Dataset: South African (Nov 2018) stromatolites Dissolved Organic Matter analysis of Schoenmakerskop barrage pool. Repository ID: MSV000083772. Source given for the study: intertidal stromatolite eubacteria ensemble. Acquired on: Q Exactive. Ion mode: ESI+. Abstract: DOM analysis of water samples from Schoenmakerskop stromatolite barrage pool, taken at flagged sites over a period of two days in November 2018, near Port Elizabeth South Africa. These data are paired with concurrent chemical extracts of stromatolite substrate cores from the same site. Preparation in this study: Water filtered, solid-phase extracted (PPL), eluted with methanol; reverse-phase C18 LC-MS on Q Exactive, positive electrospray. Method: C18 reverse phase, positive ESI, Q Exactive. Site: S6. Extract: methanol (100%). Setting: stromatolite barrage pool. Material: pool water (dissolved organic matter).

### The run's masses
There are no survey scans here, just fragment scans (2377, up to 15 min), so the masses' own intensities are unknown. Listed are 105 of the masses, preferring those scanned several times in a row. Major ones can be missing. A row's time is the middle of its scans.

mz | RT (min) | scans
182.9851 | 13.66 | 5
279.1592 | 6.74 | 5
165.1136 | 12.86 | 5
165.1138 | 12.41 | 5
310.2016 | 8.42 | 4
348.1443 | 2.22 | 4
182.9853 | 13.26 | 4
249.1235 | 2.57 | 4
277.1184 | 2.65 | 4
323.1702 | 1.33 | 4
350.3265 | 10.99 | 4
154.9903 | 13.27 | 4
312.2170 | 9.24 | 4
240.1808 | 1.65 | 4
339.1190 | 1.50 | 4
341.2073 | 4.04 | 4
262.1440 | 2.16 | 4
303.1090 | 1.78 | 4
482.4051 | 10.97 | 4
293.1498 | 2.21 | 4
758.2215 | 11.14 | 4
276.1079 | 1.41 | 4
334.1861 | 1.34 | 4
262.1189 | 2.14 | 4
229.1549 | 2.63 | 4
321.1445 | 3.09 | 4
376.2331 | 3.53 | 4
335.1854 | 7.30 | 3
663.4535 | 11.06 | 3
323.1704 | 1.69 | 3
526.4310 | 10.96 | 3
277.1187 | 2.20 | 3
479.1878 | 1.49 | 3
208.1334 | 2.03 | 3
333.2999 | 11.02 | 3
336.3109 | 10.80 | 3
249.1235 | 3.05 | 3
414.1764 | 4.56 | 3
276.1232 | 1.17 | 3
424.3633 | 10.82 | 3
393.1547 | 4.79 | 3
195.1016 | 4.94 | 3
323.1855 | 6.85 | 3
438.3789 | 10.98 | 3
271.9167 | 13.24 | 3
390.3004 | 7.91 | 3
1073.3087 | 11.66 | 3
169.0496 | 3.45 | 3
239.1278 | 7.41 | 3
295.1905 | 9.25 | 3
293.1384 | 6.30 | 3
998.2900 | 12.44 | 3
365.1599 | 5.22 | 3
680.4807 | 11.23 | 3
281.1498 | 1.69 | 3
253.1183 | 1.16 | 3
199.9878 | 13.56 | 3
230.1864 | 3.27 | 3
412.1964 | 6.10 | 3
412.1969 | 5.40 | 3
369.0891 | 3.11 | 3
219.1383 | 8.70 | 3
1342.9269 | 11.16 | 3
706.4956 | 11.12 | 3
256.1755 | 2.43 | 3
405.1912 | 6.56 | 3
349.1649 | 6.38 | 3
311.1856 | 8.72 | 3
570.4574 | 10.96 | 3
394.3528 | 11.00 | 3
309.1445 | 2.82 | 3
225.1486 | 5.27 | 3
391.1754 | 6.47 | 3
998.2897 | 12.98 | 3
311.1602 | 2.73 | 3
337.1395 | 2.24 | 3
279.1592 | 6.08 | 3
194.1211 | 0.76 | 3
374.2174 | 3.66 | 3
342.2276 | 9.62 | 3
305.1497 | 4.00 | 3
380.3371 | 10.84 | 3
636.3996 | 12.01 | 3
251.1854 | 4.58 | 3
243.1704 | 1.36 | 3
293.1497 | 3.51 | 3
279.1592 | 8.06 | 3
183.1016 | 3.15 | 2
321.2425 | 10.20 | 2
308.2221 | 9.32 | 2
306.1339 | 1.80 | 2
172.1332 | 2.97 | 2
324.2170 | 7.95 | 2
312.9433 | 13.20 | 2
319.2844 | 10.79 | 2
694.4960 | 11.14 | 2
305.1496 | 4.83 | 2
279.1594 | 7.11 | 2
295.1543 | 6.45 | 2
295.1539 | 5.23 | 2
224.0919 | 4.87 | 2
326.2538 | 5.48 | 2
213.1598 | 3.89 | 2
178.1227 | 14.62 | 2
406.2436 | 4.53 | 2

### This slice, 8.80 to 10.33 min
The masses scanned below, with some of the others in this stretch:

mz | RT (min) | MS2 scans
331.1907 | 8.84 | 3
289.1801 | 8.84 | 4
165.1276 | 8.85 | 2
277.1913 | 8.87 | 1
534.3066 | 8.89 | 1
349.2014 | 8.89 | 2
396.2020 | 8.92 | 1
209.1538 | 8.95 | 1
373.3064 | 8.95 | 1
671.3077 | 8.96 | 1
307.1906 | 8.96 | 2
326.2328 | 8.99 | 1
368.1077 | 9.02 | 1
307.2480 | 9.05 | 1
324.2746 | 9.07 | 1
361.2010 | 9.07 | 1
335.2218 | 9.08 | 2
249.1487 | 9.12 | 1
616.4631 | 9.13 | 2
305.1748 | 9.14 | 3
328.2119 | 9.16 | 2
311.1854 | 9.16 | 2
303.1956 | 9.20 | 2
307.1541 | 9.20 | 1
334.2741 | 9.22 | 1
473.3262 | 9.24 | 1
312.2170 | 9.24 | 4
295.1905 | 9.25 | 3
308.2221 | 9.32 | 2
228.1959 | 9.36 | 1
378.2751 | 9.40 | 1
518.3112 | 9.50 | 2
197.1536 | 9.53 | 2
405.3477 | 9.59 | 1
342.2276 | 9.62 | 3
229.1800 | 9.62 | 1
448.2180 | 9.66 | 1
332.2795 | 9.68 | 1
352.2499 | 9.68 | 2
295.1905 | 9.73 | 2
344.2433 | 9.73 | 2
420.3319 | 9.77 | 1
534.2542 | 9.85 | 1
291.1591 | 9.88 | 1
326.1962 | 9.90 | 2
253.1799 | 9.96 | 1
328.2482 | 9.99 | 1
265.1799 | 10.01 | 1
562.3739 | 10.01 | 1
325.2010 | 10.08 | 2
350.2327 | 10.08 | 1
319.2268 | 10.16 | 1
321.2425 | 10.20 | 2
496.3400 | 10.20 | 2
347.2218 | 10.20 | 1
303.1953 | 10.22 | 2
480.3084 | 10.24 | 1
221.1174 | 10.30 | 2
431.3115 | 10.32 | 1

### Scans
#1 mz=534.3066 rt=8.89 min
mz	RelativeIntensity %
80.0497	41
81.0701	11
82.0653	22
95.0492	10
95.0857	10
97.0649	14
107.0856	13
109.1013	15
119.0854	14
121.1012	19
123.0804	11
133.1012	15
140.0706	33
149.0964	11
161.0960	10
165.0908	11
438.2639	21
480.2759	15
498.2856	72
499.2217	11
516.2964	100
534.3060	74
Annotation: Ion C29H44NO8+, likely [M+H]+ of C29H43NO8; structure open.
Peak formulas, by exact mass: 80.0497: C5H6N+; 81.0701: C6H9+; 82.0653: C5H8N+; 95.0492: C6H7O+; 95.0857: C7H11+; 97.0649: C6H9O+; 107.0856: C8H11+; 109.1013: C8H13+; 119.0854: C9H11+; 140.0706: C7H10NO2+; 149.0964: C10H13O+; 161.0960: C11H13O+; 165.0908: C10H13O2+; 438.2639: C27H36NO4+; 498.2856: C29H40NO6+ loss of 2 H2O; 516.2964: C29H42NO7+ loss of H2O; 534.3060: C29H44NO8+ precursor

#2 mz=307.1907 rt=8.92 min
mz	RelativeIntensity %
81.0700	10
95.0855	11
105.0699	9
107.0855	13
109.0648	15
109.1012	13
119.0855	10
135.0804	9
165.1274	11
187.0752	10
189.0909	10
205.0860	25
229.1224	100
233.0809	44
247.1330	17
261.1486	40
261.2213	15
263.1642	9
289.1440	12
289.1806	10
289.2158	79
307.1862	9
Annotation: Ion formula C18H27O4+; adduct and structure open.
Peak formulas, by exact mass: 81.0700: C6H9+; 95.0855: C7H11+; 105.0699: C8H9+; 107.0855: C8H11+; 109.0648: C7H9O+ loss of C11H18O3; 109.1012: C8H13+ loss of C10H14O4; 119.0855: C9H11+ loss of C9H16O4; 165.1274: C11H17O+ loss of C7H10O3; 189.0909: C12H13O2+ loss of C6H14O2; 205.0860: C12H13O3+ loss of C6H14O; 229.1224: C15H17O2+; 247.1330: C15H19O3+ loss of C3H8O; 261.1486: C16H21O3+ loss of C2H6O; 263.1642: C16H23O3+ loss of C2H4O; 289.1806: C18H25O3+ loss of H2O

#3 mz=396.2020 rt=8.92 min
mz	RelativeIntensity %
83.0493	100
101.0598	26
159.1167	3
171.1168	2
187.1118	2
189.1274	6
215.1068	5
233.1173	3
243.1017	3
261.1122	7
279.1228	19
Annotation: Ion C20H30NO7+, likely [M+NH4]+ of C20H26O7; structure open.
Peak formulas, by exact mass: 83.0493: C5H7O+; 101.0598: C5H9O2+; 189.1274: C13H17O+; 215.1068: C14H15O2+ loss of C6H15NO5; 261.1122: C15H17O4+ loss of C5H13NO3; 279.1228: C15H19O5+ loss of C5H11NO2

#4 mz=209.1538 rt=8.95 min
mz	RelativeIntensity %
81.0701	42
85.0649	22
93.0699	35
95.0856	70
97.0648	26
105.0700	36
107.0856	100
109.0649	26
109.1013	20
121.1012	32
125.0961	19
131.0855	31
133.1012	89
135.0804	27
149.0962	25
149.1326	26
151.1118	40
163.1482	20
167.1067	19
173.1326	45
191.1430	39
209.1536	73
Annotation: Ion formula C13H21O2+; adduct and structure open.
Peak formulas, by exact mass: 81.0701: C6H9+ loss of C7H12O2; 85.0649: C5H9O+ loss of C8H12O; 93.0699: C7H9+ loss of C6H12O2; 95.0856: C7H11+ loss of C6H10O2; 97.0648: C6H9O+ loss of C7H12O; 105.0700: C8H9+ loss of C5H12O2; 107.0856: C8H11+ loss of C5H10O2; 109.0649: C7H9O+ loss of C6H12O; 109.1013: C8H13+ loss of C5H8O2; 125.0961: C8H13O+ loss of C5H8O; 131.0855: C10H11+; 149.0962: C10H13O+ loss of C3H8O; 149.1326: C11H17+ loss of C2H4O2; 151.1118: C10H15O+ loss of C3H6O; 163.1482: C12H19+ loss of CH2O2; 167.1067: C10H15O2+ loss of C3H6; 173.1326: C13H17+ loss of 2 H2O; 191.1430: C13H19O+ loss of H2O; 209.1536: C13H21O2+ precursor

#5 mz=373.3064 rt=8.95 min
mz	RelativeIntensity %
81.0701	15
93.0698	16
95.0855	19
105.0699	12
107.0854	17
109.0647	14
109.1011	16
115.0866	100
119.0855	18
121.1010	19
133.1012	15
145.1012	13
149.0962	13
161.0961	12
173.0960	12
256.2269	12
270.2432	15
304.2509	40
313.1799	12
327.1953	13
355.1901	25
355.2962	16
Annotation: Ion C20H41N2O4+, likely [M+H]+ of C20H40N2O4; structure open.
Peak formulas, by exact mass: 81.0701: C6H9+; 93.0698: C7H9+; 95.0855: C7H11+; 105.0699: C8H9+; 107.0854: C8H11+; 109.0647: C7H9O+; 109.1011: C8H13+; 115.0866: C5H11N2O+; 119.0855: C9H11+; 145.1012: C11H13+; 149.0962: C10H13O+; 161.0961: C11H13O+; 173.0960: C12H13O+; 256.2269: C15H30NO2+ loss of C5H11NO2; 270.2432: C16H32NO2+ loss of C4H9NO2; 304.2509: C19H32N2O+•; 355.2962: C20H39N2O3+ loss of H2O
Possible structures for C20H40N2O4 [M+H]+ (probability): CCCCCCCCCCCCC(O)CC(=O)NC(CCCN)C(=O)O (in silico) (14%); other (86%)

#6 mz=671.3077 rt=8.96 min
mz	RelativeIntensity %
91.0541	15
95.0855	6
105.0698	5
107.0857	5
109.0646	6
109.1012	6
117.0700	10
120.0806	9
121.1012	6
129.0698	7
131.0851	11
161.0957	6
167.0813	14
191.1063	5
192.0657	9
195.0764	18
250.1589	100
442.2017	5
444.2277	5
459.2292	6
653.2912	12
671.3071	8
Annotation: Ion C37H43N4O8+, likely [M+H]+ of C37H42N4O8; structure open.
Peak formulas, by exact mass: 91.0541: C7H7+; 95.0855: C7H11+; 105.0698: C8H9+; 107.0857: C8H11+; 109.0646: C7H9O+; 109.1012: C8H13+; 117.0700: C9H9+; 120.0806: C8H10N+; 129.0698: C10H9+; 131.0851: C10H11+; 161.0957: C11H13O+; 167.0813: C8H11N2O2+; 191.1063: C12H15O2+; 192.0657: C10H10NO3+; 195.0764: C9H11N2O3+; 250.1589: C18H20N+; 442.2017: C28H28NO4+; 444.2277: C27H30N3O3+; 671.3071: C37H43N4O8+ precursor

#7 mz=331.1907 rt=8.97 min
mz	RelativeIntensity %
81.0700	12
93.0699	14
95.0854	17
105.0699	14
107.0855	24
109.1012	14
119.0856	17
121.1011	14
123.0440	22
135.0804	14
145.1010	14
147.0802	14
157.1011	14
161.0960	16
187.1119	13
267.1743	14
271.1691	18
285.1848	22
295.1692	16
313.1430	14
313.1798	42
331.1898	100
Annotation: Ion formula C20H27O4+; adduct and structure open.
Peak formulas, by exact mass: 81.0700: C6H9+; 93.0699: C7H9+; 95.0854: C7H11+; 105.0699: C8H9+; 107.0855: C8H11+; 109.1012: C8H13+; 119.0856: C9H11+; 123.0440: C7H7O2+; 145.1010: C11H13+ loss of C9H14O4; 147.0802: C10H11O+ loss of C10H16O3; 157.1011: C12H13+ loss of C8H14O4; 161.0960: C11H13O+ loss of C9H14O3; 187.1119: C13H15O+ loss of C7H12O3; 267.1743: C19H23O+ loss of CH2O2 + H2O; 271.1691: C18H23O2+ loss of C2H4O2; 285.1848: C19H25O2+ loss of CH2O2; 295.1692: C20H23O2+ loss of 2 H2O; 313.1798: C20H25O3+ loss of H2O; 331.1898: C20H27O4+ precursor

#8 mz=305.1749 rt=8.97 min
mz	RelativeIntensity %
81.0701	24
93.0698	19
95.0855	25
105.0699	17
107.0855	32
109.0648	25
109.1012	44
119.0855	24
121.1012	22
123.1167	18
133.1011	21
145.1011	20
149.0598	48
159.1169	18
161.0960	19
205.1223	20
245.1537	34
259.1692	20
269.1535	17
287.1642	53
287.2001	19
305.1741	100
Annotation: Ion formula C18H25O4+; adduct and structure open.
Peak formulas, by exact mass: 81.0701: C6H9+; 93.0698: C7H9+; 95.0855: C7H11+; 105.0699: C8H9+; 107.0855: C8H11+ loss of C10H14O4; 109.0648: C7H9O+ loss of C11H16O3; 109.1012: C8H13+ loss of C10H12O4; 119.0855: C9H11+ loss of C9H14O4; 123.1167: C9H15+ loss of C9H10O4; 145.1011: C11H13+ loss of C7H12O4; 149.0598: C9H9O2+ loss of C9H16O2; 159.1169: C12H15+ loss of C6H10O4; 161.0960: C11H13O+ loss of C7H12O3; 205.1223: C13H17O2+ loss of C5H8O2; 245.1537: C16H21O2+ loss of C2H4O2; 259.1692: C17H23O2+ loss of CH2O2; 269.1535: C18H21O2+ loss of 2 H2O; 287.1642: C18H23O3+ loss of H2O; 305.1741: C18H25O4+ precursor

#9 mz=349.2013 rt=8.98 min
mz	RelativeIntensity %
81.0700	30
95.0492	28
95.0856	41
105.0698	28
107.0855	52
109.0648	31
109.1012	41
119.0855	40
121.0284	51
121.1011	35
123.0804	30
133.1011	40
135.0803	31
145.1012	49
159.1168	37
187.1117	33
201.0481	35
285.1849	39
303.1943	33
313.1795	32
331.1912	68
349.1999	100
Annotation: Ion formula C20H29O5+; adduct and structure open.
Peak formulas, by exact mass: 81.0700: C6H9+; 95.0492: C6H7O+; 95.0856: C7H11+; 105.0698: C8H9+; 107.0855: C8H11+; 109.0648: C7H9O+; 109.1012: C8H13+; 119.0855: C9H11+; 121.0284: C7H5O2+; 145.1012: C11H13+; 159.1168: C12H15+ loss of C8H14O5; 187.1117: C13H15O+ loss of C7H14O4; 285.1849: C19H25O2+ loss of CH2O2 + H2O; 313.1795: C20H25O3+ loss of 2 H2O; 331.1912: C20H27O4+ loss of H2O; 349.1999: C20H29O5+ precursor

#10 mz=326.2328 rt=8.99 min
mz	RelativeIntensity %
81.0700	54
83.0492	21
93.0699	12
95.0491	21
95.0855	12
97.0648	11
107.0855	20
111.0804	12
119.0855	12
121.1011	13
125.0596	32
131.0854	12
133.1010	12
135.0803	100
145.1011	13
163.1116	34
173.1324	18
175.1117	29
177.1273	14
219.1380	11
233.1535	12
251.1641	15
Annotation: Ion formula C18H32NO4+; adduct and structure open.
Peak formulas, by exact mass: 81.0700: C6H9+; 83.0492: C5H7O+; 93.0699: C7H9+; 95.0491: C6H7O+; 95.0855: C7H11+; 97.0648: C6H9O+; 107.0855: C8H11+; 111.0804: C7H11O+; 119.0855: C9H11+; 125.0596: C7H9O2+; 131.0854: C10H11+; 145.1011: C11H13+; 163.1116: C11H15O+ loss of C7H17NO3; 173.1324: C13H17+; 175.1117: C12H15O+; 177.1273: C12H17O+ loss of C6H15NO3; 233.1535: C15H21O2+; 251.1641: C15H23O3+ loss of C3H9NO

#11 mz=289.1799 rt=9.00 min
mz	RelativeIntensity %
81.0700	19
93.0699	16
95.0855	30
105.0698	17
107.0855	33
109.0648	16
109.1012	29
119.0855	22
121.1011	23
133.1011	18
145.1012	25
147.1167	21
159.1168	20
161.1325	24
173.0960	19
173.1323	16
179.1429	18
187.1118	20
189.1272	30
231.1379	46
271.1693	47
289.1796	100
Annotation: Ion formula C18H25O3+; adduct and structure open.
Peak formulas, by exact mass: 81.0700: C6H9+; 93.0699: C7H9+ loss of C11H16O3; 95.0855: C7H11+ loss of C11H14O3; 105.0698: C8H9+ loss of C10H16O3; 107.0855: C8H11+ loss of C10H14O3; 109.0648: C7H9O+ loss of C11H16O2; 109.1012: C8H13+ loss of C10H12O3; 119.0855: C9H11+ loss of C9H14O3; 145.1012: C11H13+ loss of C7H12O3; 147.1167: C11H15+ loss of C7H10O3; 159.1168: C12H15+ loss of C6H10O3; 161.1325: C12H17+ loss of C6H8O3; 173.0960: C12H13O+ loss of C6H12O2; 173.1323: C13H17+ loss of C5H8O3; 179.1429: C12H19O+ loss of C6H6O2; 187.1118: C13H15O+ loss of C5H10O2; 189.1272: C13H17O+ loss of C5H8O2; 231.1379: C15H19O2+ loss of C3H6O; 271.1693: C18H23O2+ loss of H2O; 289.1796: C18H25O3+ precursor

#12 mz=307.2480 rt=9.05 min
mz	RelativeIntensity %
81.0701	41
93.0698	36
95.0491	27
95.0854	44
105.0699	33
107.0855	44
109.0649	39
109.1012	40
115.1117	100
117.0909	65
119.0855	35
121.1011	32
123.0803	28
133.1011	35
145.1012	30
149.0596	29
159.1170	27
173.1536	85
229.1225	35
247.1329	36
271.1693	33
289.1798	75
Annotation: Ion C16H35O5+, likely [M+H]+ of C16H34O5; structure open.
Peak formulas, by exact mass: 81.0701: C6H9+; 93.0698: C7H9+; 95.0491: C6H7O+; 95.0854: C7H11+; 105.0699: C8H9+; 107.0855: C8H11+; 109.0649: C7H9O+; 109.1012: C8H13+; 115.1117: C7H15O+ loss of C9H20O4; 117.0909: C6H13O2+ loss of C10H22O3; 119.0855: C9H11+; 145.1012: C11H13+; 159.1170: C12H15+; 173.1536: C10H21O2+ loss of C6H14O3
Possible structures for C16H34O5 [M+H]+ (probability): CCCCOCC(C)OCC(C)OCC(C)OCC(C)O (9%); 2-[2-[2-(2-butoxypropoxy)propoxy]propoxy]propan-1-ol, CCCCOC(C)COC(C)COC(C)COC(C)CO (3%); other (88%)

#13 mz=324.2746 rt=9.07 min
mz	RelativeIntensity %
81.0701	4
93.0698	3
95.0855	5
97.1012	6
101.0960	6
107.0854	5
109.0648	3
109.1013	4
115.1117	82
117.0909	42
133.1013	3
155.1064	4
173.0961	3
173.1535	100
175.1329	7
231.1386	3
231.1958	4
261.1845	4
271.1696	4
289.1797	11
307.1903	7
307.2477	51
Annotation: Elutes with scan 12, and the two masses fit one molecule, C16H34O5, as [M+H]+ there and [M+NH4]+ here. So this ion is probably C16H38NO5+.
Peak formulas, by exact mass: 81.0701: C6H9+; 95.0855: C7H11+; 97.1012: C7H13+; 101.0960: C6H13O+; 107.0854: C8H11+; 115.1117: C7H15O+; 117.0909: C6H13O2+; 173.1535: C10H21O2+; 175.1329: C9H19O3+; 307.2477: C16H35O5+ loss of NH3
Possible structures for C16H34O5 [M+NH4]+ (probability): CCCCOCC(C)OCC(C)OCC(C)OCC(C)O (45%); 3-[3-[3-(3-butoxypropoxy)propoxy]propoxy]propan-1-ol, CCCCOCCCOCCCOCCCOCCCO (16%); 2-[2-[2-(2-butoxypropoxy)propoxy]propoxy]propan-1-ol, CCCCOC(C)COC(C)COC(C)COC(C)CO (4%); other (35%)

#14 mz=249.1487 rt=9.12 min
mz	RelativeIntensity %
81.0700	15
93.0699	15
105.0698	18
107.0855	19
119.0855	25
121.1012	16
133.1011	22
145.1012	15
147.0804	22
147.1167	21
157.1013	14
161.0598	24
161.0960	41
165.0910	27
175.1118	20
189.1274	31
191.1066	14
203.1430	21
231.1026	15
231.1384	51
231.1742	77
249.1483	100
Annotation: Ion C15H21O3+, likely [M+H]+ of C15H20O3; structure open.
Peak formulas, by exact mass: 81.0700: C6H9+ loss of C9H12O3; 93.0699: C7H9+ loss of C8H12O3; 105.0698: C8H9+ loss of C7H12O3; 107.0855: C8H11+ loss of C7H10O3; 119.0855: C9H11+ loss of C6H10O3; 145.1012: C11H13+ loss of C4H8O3; 147.0804: C10H11O+ loss of C5H10O2; 147.1167: C11H15+ loss of C4H6O3; 157.1013: C12H13+ loss of C3H8O3; 161.0598: C10H9O2+ loss of C5H12O; 161.0960: C11H13O+ loss of C4H8O2; 165.0910: C10H13O2+ loss of C5H8O; 175.1118: C12H15O+ loss of C3H6O2; 189.1274: C13H17O+ loss of C2H4O2; 191.1066: C12H15O2+ loss of C3H6O; 203.1430: C14H19O+ loss of CH2O2; 231.1384: C15H19O2+ loss of H2O; 249.1483: C15H21O3+ precursor

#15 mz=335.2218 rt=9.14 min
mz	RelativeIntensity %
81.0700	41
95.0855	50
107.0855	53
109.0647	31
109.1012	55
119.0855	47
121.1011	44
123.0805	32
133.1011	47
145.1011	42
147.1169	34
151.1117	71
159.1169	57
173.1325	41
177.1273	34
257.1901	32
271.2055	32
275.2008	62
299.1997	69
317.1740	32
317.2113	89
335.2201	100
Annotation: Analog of 6-Oxocativic acid (CC1=CC(=O)C2C(C)(C)CCCC2(C)C1CCC(C)CC(=O)O); mass difference +13.9793, +O -H2. So [M+H]+ of C20H30O4. Treat the relationship as a lead only.
Peak formulas, by exact mass: 81.0700: C6H9+; 95.0855: C7H11+; 107.0855: C8H11+; 109.0647: C7H9O+; 109.1012: C8H13+; 119.0855: C9H11+; 145.1011: C11H13+ loss of C9H18O4; 147.1169: C11H15+ loss of C9H16O4; 151.1117: C10H15O+ loss of C10H16O3; 159.1169: C12H15+ loss of C8H16O4; 173.1325: C13H17+ loss of C7H14O4; 177.1273: C12H17O+ loss of C8H14O3; 271.2055: C19H27O+ loss of CH2O2 + H2O; 299.1997: C20H27O2+ loss of 2 H2O; 317.2113: C20H29O3+ loss of H2O; 335.2201: C20H31O4+ precursor

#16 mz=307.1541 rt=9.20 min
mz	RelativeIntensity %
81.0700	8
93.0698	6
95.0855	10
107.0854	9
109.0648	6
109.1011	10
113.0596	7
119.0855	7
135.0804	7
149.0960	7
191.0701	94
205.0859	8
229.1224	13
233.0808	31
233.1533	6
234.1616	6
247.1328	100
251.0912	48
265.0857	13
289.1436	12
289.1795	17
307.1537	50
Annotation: Ion C17H23O5+, likely [M+H]+ of C17H22O5; structure open.
Peak formulas, by exact mass: 81.0700: C6H9+; 93.0698: C7H9+; 95.0855: C7H11+; 107.0854: C8H11+; 109.0648: C7H9O+ loss of C10H14O4; 109.1011: C8H13+ loss of C9H10O5; 113.0596: C6H9O2+ loss of C11H14O3; 119.0855: C9H11+ loss of C8H12O5; 149.0960: C10H13O+ loss of C7H10O4; 191.0701: C11H11O3+ loss of C6H12O2; 205.0859: C12H13O3+ loss of C5H10O2; 229.1224: C15H17O2+ loss of C2H6O3; 233.0808: C13H13O4+ loss of C4H10O; 233.1533: C15H21O2+ loss of C2H2O3; 247.1328: C15H19O3+ loss of C2H4O2; 251.0912: C13H15O5+ loss of C4H8; 289.1436: C17H21O4+ loss of H2O; 307.1537: C17H23O5+ precursor

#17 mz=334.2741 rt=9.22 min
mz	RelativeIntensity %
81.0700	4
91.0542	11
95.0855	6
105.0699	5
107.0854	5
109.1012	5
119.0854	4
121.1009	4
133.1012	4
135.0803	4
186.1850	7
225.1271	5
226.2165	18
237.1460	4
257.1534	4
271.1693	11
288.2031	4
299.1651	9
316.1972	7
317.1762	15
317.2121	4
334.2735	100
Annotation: Ion formula C21H36NO2+; adduct and structure open.
Peak formulas, by exact mass: 81.0700: C6H9+; 91.0542: C7H7+; 95.0855: C7H11+; 105.0699: C8H9+; 107.0854: C8H11+; 109.1012: C8H13+; 119.0854: C9H11+; 186.1850: C11H24NO+ loss of C10H12O; 226.2165: C14H28NO+ loss of C7H8O; 334.2735: C21H36NO2+ precursor

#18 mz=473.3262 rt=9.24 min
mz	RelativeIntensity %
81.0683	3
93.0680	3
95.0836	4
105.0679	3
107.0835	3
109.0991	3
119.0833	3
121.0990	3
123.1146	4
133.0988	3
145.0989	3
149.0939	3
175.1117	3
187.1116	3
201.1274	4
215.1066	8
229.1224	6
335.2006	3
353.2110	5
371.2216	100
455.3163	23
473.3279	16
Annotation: Best ion formula, uncertain: C29H45O5+.
Peak formulas, by exact mass: 215.1066: C14H15O2+; 229.1224: C15H17O2+; 371.2216: C23H31O4+ loss of C6H14O; 455.3163: C29H43O4+ loss of H2O; 473.3279: C29H45O5+ precursor

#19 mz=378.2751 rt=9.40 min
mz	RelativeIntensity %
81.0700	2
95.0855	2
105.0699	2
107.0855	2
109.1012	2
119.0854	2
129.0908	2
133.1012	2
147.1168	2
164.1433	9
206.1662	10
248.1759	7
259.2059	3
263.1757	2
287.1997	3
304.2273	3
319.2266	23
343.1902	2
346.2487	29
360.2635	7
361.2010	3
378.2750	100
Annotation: Ion C21H36N3O3+, likely [M+H]+ of C21H35N3O3; structure open.
Peak formulas, by exact mass: 81.0700: C6H9+; 95.0855: C7H11+; 105.0699: C8H9+; 107.0855: C8H11+; 109.1012: C8H13+; 119.0854: C9H11+; 129.0908: C7H13O2+; 147.1168: C11H15+; 164.1433: C11H18N+; 206.1662: C14H22O+•; 248.1759: C14H22N3O+ loss of C7H14O2; 259.2059: C18H27O+ loss of C3H9N3O2; 263.1757: C15H23N2O2+ loss of C6H13NO; 287.1997: C19H27O2+ loss of C2H9N3O; 304.2273: C19H30NO2+ loss of C2H6N2O; 319.2266: C20H31O3+ loss of CH5N3; 346.2487: C20H32N3O2+ loss of CH4O; 360.2635: C21H34N3O2+ loss of H2O; 378.2750: C21H36N3O3+ precursor

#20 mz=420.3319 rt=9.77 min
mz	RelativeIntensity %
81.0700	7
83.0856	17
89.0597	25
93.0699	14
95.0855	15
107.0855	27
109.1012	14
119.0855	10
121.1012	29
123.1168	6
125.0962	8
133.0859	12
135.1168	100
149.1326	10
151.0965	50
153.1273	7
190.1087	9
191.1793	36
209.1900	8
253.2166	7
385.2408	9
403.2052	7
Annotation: Ion C22H46NO6+, likely [M+NH4]+ of C22H42O6; structure open.
Peak formulas, by exact mass: 81.0700: C6H9+; 83.0856: C6H11+; 93.0699: C7H9+; 95.0855: C7H11+; 107.0855: C8H11+; 109.1012: C8H13+; 119.0855: C9H11+; 123.1168: C9H15+; 125.0962: C8H13O+; 135.1168: C10H15+; 149.1326: C11H17+; 151.0965: C6H15O4+; 153.1273: C10H17O+; 191.1793: C14H23+; 209.1900: C14H25O+

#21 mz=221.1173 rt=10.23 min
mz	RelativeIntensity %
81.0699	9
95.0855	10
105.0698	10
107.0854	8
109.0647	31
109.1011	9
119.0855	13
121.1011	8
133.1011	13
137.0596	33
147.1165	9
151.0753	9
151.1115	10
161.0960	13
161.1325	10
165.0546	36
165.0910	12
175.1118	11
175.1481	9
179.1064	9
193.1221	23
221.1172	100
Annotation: Ion formula C13H17O3+; adduct and structure open. A better scan would help confirm this.
Peak formulas, by exact mass: 81.0699: C6H9+ loss of C7H8O3; 95.0855: C7H11+ loss of C6H6O3; 105.0698: C8H9+ loss of C5H8O3; 107.0854: C8H11+ loss of C5H6O3; 109.0647: C7H9O+ loss of C6H8O2; 109.1011: C8H13+ loss of C5H4O3; 119.0855: C9H11+ loss of C4H6O3; 137.0596: C8H9O2+ loss of C5H8O; 147.1165: C11H15+ loss of C2H2O3; 151.0753: C9H11O2+ loss of C4H6O; 151.1115: C10H15O+ loss of C3H2O2; 161.0960: C11H13O+ loss of C2H4O2; 165.0546: C9H9O3+ loss of C4H8; 165.0910: C10H13O2+ loss of C3H4O; 175.1118: C12H15O+ loss of CH2O2; 179.1064: C11H15O2+ loss of C2H2O; 193.1221: C12H17O2+ loss of CO; 221.1172: C13H17O3+ precursor

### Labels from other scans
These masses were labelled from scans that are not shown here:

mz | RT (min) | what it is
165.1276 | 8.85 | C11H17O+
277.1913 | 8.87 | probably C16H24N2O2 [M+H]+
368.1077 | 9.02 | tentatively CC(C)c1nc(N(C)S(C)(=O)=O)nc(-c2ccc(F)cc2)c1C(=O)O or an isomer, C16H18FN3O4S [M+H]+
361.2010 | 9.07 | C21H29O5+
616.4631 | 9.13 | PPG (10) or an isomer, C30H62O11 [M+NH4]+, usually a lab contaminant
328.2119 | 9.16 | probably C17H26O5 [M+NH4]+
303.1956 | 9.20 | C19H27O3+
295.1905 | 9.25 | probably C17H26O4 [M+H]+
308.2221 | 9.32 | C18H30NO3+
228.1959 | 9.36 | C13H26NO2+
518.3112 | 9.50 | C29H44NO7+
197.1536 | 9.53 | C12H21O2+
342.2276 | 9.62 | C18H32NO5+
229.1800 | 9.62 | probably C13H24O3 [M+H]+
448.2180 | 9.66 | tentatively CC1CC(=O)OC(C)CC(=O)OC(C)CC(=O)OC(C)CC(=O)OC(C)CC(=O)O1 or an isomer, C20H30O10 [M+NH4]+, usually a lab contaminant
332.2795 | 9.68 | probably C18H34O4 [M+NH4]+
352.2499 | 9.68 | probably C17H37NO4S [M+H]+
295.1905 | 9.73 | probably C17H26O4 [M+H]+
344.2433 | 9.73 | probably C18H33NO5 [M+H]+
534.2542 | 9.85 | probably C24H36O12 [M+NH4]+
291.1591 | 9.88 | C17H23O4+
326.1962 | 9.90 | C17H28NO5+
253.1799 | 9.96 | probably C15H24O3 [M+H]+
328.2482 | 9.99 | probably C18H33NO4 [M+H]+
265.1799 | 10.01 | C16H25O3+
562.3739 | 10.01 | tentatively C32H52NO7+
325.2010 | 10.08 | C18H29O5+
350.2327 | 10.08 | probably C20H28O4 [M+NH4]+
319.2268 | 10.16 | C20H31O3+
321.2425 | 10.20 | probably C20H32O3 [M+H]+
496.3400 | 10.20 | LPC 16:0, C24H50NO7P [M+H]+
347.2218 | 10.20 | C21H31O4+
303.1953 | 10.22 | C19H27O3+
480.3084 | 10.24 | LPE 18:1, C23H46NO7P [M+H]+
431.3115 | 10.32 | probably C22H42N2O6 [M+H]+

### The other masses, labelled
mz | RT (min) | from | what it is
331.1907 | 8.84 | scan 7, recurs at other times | C20H27O4+ (perhaps background, or a peak's tail)
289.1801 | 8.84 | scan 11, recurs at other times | C18H25O3+ (perhaps background, or a peak's tail)
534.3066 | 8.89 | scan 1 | probably C29H43NO8 [M+H]+
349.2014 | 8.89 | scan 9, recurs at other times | C20H29O5+ (perhaps background, or a peak's tail)
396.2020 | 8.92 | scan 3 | probably C20H26O7 [M+NH4]+
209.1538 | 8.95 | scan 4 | C13H21O2+
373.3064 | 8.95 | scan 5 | probably C20H40N2O4 [M+H]+
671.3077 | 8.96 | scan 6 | probably C37H42N4O8 [M+H]+
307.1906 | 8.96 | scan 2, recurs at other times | C18H27O4+ (perhaps background, or a peak's tail)
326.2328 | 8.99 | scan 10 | C18H32NO4+
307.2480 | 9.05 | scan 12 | probably C16H34O5 [M+H]+
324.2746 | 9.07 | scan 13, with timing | probably [M+NH4]+ of the molecule that gives 307.2480 (C16H34O5)
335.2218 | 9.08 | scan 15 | probably C20H30O4 [M+H]+
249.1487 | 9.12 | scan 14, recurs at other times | probably C15H20O3 [M+H]+ (perhaps background, or a peak's tail)
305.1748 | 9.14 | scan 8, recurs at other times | C18H25O4+ (perhaps background, or a peak's tail)
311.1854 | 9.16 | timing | probably [M+H]+ of the molecule that gives 328.2119 (C17H26O5)
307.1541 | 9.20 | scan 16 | probably C17H22O5 [M+H]+
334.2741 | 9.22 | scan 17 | C21H36NO2+
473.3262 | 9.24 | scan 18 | tentatively C29H45O5+
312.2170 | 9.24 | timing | probably [M+NH4]+ of the molecule that gives 295.1905 (C17H26O4)
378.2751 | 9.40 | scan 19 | probably C21H35N3O3 [M+H]+
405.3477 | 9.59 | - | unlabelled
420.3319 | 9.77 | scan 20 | probably C22H42O6 [M+NH4]+
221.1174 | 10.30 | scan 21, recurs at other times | probably C13H17O3+ (perhaps background, or a peak's tail)

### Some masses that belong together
- At 9.05 min, 2 masses probably come from one molecule, C16H34O5: 307.2480 [M+H]+ and 324.2746 [M+NH4]+.
- At 9.16 min, 2 masses probably come from one molecule, C17H26O5: 328.2119 [M+NH4]+ and 311.1854 [M+H]+.
- At 9.25 min, 2 masses probably come from one molecule, C17H26O4: 295.1905 [M+H]+ and 312.2170 [M+NH4]+.